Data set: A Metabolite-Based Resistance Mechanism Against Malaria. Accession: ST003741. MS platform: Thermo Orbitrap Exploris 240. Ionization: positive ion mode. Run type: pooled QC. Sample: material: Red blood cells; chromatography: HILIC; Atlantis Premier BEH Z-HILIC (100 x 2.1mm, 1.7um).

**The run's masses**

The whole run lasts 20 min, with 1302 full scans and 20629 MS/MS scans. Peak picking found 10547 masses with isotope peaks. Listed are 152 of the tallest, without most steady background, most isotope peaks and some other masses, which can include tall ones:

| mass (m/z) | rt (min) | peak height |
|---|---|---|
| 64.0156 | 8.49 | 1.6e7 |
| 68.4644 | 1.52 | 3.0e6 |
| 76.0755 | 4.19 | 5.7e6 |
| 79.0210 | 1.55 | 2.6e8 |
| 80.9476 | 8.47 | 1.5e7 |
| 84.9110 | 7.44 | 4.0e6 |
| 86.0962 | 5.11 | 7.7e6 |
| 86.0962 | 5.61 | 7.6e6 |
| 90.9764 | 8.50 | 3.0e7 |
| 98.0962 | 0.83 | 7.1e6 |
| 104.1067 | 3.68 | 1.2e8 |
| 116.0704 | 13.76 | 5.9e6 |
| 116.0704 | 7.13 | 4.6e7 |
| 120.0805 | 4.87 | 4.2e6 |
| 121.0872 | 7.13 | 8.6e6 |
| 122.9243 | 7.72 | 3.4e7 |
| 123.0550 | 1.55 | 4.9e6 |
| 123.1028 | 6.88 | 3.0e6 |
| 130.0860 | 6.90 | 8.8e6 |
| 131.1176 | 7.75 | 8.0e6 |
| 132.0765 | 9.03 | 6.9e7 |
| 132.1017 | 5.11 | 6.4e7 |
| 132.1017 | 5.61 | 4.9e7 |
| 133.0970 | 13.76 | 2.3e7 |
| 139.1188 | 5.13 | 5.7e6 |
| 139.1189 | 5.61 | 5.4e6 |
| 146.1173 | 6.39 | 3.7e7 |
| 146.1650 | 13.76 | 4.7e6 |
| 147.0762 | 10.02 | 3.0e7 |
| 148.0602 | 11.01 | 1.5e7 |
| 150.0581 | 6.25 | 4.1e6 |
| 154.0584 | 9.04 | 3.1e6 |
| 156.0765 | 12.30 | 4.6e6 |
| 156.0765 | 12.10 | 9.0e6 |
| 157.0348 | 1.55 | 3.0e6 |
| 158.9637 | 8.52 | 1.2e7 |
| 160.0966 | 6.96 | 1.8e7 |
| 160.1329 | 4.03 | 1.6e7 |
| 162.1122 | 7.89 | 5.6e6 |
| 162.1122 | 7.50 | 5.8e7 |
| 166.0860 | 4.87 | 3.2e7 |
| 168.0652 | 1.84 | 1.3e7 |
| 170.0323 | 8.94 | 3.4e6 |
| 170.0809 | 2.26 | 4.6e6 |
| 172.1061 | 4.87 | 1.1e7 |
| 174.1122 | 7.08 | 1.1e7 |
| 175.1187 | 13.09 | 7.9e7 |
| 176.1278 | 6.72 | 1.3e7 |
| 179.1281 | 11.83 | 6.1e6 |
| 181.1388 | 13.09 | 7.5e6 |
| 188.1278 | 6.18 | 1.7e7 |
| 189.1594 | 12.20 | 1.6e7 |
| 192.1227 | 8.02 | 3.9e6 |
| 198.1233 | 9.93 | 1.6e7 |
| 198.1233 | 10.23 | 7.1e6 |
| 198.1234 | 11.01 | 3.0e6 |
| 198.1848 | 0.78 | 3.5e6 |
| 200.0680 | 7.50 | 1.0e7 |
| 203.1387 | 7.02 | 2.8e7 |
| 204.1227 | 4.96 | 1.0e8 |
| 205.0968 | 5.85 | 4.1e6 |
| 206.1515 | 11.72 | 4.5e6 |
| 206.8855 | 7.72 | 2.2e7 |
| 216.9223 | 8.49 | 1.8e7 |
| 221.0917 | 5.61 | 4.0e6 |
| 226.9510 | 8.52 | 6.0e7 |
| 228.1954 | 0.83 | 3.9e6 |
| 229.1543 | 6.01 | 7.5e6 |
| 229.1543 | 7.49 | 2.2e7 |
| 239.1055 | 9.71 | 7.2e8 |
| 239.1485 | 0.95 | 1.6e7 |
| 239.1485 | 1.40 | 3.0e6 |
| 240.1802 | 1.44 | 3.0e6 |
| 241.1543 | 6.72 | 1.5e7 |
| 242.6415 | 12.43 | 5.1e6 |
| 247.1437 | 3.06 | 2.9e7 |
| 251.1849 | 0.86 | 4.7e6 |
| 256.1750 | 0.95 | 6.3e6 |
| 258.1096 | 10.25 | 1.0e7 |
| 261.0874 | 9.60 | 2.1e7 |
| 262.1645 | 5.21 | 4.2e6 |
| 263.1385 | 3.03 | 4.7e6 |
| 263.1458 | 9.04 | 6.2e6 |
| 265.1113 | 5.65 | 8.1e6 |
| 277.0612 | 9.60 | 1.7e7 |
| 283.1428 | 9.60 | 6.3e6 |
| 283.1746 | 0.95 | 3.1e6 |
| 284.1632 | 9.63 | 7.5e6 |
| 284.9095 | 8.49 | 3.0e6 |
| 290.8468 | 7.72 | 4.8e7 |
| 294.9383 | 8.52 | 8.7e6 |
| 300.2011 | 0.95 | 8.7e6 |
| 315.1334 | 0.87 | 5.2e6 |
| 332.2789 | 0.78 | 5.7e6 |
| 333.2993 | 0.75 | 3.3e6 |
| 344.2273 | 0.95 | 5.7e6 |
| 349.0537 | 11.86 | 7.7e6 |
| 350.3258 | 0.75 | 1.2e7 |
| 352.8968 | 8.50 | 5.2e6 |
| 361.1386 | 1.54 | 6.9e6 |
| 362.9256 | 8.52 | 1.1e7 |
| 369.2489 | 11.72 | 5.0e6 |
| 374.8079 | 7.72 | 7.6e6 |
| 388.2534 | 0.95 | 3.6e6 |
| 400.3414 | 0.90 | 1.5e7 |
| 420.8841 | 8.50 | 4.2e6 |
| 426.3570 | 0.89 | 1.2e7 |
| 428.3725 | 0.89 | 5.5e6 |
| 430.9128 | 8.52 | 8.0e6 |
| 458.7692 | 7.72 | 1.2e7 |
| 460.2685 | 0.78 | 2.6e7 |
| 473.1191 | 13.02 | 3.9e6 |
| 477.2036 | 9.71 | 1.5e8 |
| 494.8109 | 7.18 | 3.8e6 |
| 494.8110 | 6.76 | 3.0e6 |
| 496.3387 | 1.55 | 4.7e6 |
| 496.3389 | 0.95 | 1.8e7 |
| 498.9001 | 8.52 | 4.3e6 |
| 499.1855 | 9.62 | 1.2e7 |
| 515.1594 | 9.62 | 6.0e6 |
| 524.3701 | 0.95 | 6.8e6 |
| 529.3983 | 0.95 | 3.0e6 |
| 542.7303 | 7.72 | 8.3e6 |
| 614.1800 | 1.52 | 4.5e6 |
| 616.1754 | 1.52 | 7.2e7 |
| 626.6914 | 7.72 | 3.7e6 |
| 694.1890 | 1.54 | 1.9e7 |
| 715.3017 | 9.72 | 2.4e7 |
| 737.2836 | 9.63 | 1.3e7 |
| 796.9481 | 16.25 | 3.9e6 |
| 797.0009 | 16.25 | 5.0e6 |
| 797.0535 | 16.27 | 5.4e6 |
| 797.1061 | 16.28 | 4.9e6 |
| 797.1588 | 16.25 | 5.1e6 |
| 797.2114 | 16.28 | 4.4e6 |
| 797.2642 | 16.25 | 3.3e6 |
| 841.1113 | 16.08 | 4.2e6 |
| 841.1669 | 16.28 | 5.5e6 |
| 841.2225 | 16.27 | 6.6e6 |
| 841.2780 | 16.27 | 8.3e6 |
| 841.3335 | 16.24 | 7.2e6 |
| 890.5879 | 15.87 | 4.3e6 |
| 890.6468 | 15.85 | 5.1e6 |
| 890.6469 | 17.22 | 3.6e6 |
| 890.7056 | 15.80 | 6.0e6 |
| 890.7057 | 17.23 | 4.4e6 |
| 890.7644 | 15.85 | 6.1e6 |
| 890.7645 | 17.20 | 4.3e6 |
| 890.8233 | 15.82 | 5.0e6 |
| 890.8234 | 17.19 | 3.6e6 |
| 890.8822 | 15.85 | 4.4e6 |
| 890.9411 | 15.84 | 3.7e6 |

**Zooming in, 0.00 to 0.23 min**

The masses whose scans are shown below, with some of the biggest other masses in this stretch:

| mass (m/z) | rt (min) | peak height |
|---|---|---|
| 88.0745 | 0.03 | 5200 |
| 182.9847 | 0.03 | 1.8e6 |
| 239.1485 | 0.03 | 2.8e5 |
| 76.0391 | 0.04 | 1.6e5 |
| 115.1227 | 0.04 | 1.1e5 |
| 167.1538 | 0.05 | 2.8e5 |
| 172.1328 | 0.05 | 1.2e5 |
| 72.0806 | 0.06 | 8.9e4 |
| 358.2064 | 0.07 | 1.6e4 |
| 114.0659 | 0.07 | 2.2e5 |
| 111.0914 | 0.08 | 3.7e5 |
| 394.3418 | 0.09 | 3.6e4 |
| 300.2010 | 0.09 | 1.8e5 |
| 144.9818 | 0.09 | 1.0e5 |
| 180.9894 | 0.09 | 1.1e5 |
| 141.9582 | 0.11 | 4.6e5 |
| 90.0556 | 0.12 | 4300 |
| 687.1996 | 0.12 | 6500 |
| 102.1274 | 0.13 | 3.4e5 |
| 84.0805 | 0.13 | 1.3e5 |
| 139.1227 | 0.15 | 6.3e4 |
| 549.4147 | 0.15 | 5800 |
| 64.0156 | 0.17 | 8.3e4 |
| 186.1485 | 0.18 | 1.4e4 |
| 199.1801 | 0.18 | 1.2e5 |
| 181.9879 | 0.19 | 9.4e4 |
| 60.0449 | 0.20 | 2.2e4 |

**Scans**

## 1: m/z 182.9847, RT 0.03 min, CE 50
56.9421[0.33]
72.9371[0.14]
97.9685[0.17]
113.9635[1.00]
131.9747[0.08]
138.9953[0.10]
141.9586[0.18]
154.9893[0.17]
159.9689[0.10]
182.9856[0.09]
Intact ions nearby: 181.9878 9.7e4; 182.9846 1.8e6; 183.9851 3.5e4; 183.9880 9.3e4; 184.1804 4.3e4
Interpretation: Reads as inorganic or metal-containing ion.

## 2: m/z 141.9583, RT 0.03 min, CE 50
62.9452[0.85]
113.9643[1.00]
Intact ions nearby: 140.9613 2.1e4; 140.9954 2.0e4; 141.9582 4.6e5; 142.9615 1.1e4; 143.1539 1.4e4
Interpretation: Reads as inorganic or metal-containing ion. This scan alone may not settle the call.

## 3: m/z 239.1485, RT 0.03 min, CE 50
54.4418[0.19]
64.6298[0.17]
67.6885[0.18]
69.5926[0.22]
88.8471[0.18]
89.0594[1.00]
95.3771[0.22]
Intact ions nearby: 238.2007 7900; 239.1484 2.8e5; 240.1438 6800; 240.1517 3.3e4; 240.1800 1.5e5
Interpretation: Composition C10H23O6+; not identified further. This scan alone may not settle the call.

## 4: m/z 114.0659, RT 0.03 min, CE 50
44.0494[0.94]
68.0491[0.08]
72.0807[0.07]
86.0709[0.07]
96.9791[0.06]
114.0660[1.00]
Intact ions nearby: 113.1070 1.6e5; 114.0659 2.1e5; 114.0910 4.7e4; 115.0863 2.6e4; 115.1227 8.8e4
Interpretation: Likely Creatinine, CN1CC(=O)NC1=N (C4H7N3O, [M+H]+). Class: Carboxylic acids and derivatives.
Chance of each structure for C4H7N3O [M+H]+: Creatinine, CN1CC(=O)NC1=N, p=0.85; none of these, p=0.15
Peak formulas, by exact mass: 114.0660 = C4H8N3O+ precursor; 86.0709 = C3H8N3+ (CO lost); 44.0494 = C2H6N+ (C2H2N2O lost)

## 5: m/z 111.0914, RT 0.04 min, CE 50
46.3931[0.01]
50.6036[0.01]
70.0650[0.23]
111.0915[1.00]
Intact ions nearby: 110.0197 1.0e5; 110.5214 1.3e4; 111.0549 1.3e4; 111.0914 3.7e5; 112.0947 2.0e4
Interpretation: Composition C6H11N2+; not identified further. This scan alone may not settle the call.
Peak formulas, by exact mass: 111.0915 = C6H11N2+ precursor; 70.0650 = C4H8N+ (C2H3N lost)

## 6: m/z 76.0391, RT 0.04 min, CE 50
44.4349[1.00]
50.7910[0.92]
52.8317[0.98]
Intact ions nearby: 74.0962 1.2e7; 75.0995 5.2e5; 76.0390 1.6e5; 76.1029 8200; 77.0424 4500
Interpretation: Composition C2H6NO2+; not identified further. This scan alone may not settle the call. Some main peaks are unassigned, so the spectrum may be mixed.

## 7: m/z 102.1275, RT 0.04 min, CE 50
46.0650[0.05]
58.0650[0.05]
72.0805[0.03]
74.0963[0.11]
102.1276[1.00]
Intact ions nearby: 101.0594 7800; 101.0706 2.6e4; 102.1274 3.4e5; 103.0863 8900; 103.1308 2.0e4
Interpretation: Likely formula C6H15N ([M+H]+, ion C6H16N+). Class: Organonitrogen compounds.
Chance of each structure for C6H15N [M+H]+: Triethylamine, CCN(CC)CC, p=0.44; none of these, p=0.56
Peak formulas, by exact mass: 102.1276 = C6H16N+ precursor; 74.0963 = C4H12N+ (C2H4 lost); 72.0805 = C4H10N+ (C2H6 lost); 58.0650 = C3H8N+ (C3H8 lost); 46.0650 = C2H8N+ (C4H8 lost)

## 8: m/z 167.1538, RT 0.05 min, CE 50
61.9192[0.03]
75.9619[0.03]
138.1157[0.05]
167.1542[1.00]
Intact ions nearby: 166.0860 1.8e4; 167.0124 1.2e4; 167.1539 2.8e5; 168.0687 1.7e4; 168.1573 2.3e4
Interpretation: Best ion formula, uncertain: C10H19N2+.

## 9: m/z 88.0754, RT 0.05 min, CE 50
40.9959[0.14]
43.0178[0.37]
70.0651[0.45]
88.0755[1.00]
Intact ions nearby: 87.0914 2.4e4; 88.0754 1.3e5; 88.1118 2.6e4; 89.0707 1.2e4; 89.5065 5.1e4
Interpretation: Likely formula C4H9NO ([M+H]+, ion C4H10NO+).
Chance of each structure for C4H9NO [M+H]+: 2-(1-Aziridinyl)ethanol, OCCN1CC1, p=0.28; none of these, p=0.72
Peak formulas, by exact mass: 88.0755 = C4H10NO+ precursor; 70.0651 = C4H8N+ (H2O lost); 43.0178 = C2H3O+ (C2H7N lost)

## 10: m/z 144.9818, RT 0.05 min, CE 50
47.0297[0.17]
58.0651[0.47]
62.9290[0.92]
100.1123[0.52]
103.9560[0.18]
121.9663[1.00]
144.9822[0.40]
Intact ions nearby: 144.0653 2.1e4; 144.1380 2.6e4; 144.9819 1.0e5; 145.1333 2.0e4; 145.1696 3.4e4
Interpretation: Reads as inorganic or metal-containing ion. This scan alone may not settle the call.

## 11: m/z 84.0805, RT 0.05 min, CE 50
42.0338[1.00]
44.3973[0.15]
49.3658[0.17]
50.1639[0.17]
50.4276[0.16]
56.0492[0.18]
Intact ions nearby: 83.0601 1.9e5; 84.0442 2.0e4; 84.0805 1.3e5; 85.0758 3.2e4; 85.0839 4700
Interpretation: Composition C5H10N+; not identified further. May be an in-source fragment.
Peak formulas, by exact mass: 56.0492 = C3H6N+ (C2H4 lost); 42.0338 = C2H4N+ (C3H6 lost)

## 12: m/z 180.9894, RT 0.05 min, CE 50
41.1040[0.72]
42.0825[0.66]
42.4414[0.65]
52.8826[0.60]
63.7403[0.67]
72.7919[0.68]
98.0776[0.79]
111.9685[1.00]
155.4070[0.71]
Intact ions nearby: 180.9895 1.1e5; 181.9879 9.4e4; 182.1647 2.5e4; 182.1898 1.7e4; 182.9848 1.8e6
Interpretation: Reads as inorganic or metal-containing ion. This scan alone may not settle the call.

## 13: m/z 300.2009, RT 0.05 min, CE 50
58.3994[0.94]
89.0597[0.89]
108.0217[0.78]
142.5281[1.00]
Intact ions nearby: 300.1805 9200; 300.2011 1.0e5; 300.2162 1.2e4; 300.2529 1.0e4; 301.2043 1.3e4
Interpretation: Best ion formula, uncertain: C12H30NO7+. Another ion of the same compound would help confirm this. Some main peaks are unassigned, so the spectrum may be mixed.

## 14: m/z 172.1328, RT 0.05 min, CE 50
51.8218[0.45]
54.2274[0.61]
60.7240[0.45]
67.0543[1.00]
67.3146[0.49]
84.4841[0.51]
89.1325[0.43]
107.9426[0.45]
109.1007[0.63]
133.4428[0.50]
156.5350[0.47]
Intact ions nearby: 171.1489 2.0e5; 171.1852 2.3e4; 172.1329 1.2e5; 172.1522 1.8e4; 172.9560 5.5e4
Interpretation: Composition C9H18NO2+; not identified further. Some main peaks are unassigned, so the spectrum may be mixed.

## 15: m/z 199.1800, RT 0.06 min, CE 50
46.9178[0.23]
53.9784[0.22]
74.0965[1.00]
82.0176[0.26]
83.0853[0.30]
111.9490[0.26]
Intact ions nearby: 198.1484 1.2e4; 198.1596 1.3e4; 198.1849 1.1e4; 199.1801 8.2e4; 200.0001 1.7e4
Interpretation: Best ion formula, uncertain: C11H23N2O+.
Chance of each structure for C11H22N2O [M+H]+: 1-butyl-3-cyclohexylurea, CCCCNC(=O)NC1CCCCC1, p=0.17; none of these, p=0.83
Peak formulas, by exact mass: 83.0853 = C6H11+; 74.0965 = C4H12N+

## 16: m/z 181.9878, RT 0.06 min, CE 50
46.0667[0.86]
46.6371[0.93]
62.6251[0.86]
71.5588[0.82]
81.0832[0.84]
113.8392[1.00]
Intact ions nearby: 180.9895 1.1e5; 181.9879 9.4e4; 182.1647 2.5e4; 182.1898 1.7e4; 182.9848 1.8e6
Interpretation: Reads as inorganic or metal-containing ion. This scan alone may not settle the call.

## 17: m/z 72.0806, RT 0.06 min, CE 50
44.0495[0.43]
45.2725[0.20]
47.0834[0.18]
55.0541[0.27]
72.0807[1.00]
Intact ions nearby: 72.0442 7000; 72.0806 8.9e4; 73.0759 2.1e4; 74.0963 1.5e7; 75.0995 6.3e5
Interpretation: Likely formula C4H9N ([M+H]+, ion C4H10N+).
Chance of each structure for C4H9N [M+H]+: Pyrrolidine, C1CCNC1, p=0.34; butan-1-imine, CCCC=N, p=0.03; none of these, p=0.63
Peak formulas, by exact mass: 72.0807 = C4H10N+ precursor; 55.0541 = C4H7+ (NH3 lost); 44.0495 = C2H6N+ (C2H4 lost)

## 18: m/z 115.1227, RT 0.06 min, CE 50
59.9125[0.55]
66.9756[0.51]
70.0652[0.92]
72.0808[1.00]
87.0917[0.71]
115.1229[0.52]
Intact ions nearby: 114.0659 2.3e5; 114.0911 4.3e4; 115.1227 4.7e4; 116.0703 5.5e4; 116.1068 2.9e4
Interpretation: Likely formula C6H14N2 ([M+H]+, ion C6H15N2+). The spectrum may be mixed.
Chance of each structure for C6H14N2 [M+H]+: 2-(aziridin-1-yl)-N,N-dimethylethanamine, CN(C)CCN1CC1, p=0.14; 1-ethylpiperazine, CCN1CCNCC1, p=0.07; N,N-dimethylpyrrolidin-3-amine, CN(C)C1CCNC1, p=0.03; none of these, p=0.76
Peak formulas, by exact mass: 115.1229 = C6H15N2+ precursor; 87.0917 = C4H11N2+ (C2H4 lost); 72.0808 = C4H10N+ (C2H5N lost); 70.0652 = C4H8N+ (C2H7N lost)

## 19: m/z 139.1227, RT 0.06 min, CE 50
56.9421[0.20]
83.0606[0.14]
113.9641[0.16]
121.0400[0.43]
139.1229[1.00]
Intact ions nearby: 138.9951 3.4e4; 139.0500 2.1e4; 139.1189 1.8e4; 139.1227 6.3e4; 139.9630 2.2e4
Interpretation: Composition C8H15N2+; not identified further. This scan alone may not settle the call. The spectrum may be mixed.

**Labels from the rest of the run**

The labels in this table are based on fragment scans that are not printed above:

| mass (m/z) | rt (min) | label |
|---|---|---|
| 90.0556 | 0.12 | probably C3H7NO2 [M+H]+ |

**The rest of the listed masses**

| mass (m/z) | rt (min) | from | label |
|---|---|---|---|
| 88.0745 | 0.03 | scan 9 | probably C4H9NO [M+H]+ |
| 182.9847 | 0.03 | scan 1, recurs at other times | probably an inorganic or metal-containing ion (perhaps background, or a peak's tail) |
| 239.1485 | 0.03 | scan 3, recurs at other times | probably C10H23O6+ (perhaps background, or a peak's tail) |
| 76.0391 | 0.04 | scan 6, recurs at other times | probably C2H6NO2+ (the spectrum may be mixed) (perhaps background, or a peak's tail) |
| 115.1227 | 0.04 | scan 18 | probably C6H14N2 [M+H]+ (the spectrum may be mixed) |
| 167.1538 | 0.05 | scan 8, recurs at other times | tentatively C10H19N2+ (perhaps background, or a peak's tail) |
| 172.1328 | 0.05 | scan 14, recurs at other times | probably C9H18NO2+ (the spectrum may be mixed) (perhaps background, or a peak's tail) |
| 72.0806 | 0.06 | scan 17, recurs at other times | probably C4H9N [M+H]+ (perhaps background, or a peak's tail) |
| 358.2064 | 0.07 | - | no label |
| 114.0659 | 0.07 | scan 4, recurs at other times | likely Creatinine, C4H7N3O [M+H]+ (perhaps background, or a peak's tail) |
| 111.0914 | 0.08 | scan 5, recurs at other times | probably C6H11N2+ (perhaps background, or a peak's tail) |
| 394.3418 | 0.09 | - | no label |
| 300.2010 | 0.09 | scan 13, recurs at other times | tentatively C12H30NO7+ (the spectrum may be mixed) (perhaps background, or a peak's tail) |
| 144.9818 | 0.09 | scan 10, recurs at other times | probably an inorganic or metal-containing ion (perhaps background, or a peak's tail) |
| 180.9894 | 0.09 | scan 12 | probably an inorganic or metal-containing ion |
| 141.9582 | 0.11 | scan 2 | probably an inorganic or metal-containing ion |
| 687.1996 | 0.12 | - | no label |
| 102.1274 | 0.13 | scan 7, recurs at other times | probably C6H15N [M+H]+ (perhaps background, or a peak's tail) |
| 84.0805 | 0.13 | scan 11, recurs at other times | C5H10N+ (perhaps background, or a peak's tail) |
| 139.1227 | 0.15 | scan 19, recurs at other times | probably C8H15N2+ (the spectrum may be mixed) (perhaps background, or a peak's tail) |
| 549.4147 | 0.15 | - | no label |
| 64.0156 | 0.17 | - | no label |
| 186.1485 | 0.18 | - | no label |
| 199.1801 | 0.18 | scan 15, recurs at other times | tentatively C11H23N2O+ (perhaps background, or a peak's tail) |
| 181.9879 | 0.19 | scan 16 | probably an inorganic or metal-containing ion |
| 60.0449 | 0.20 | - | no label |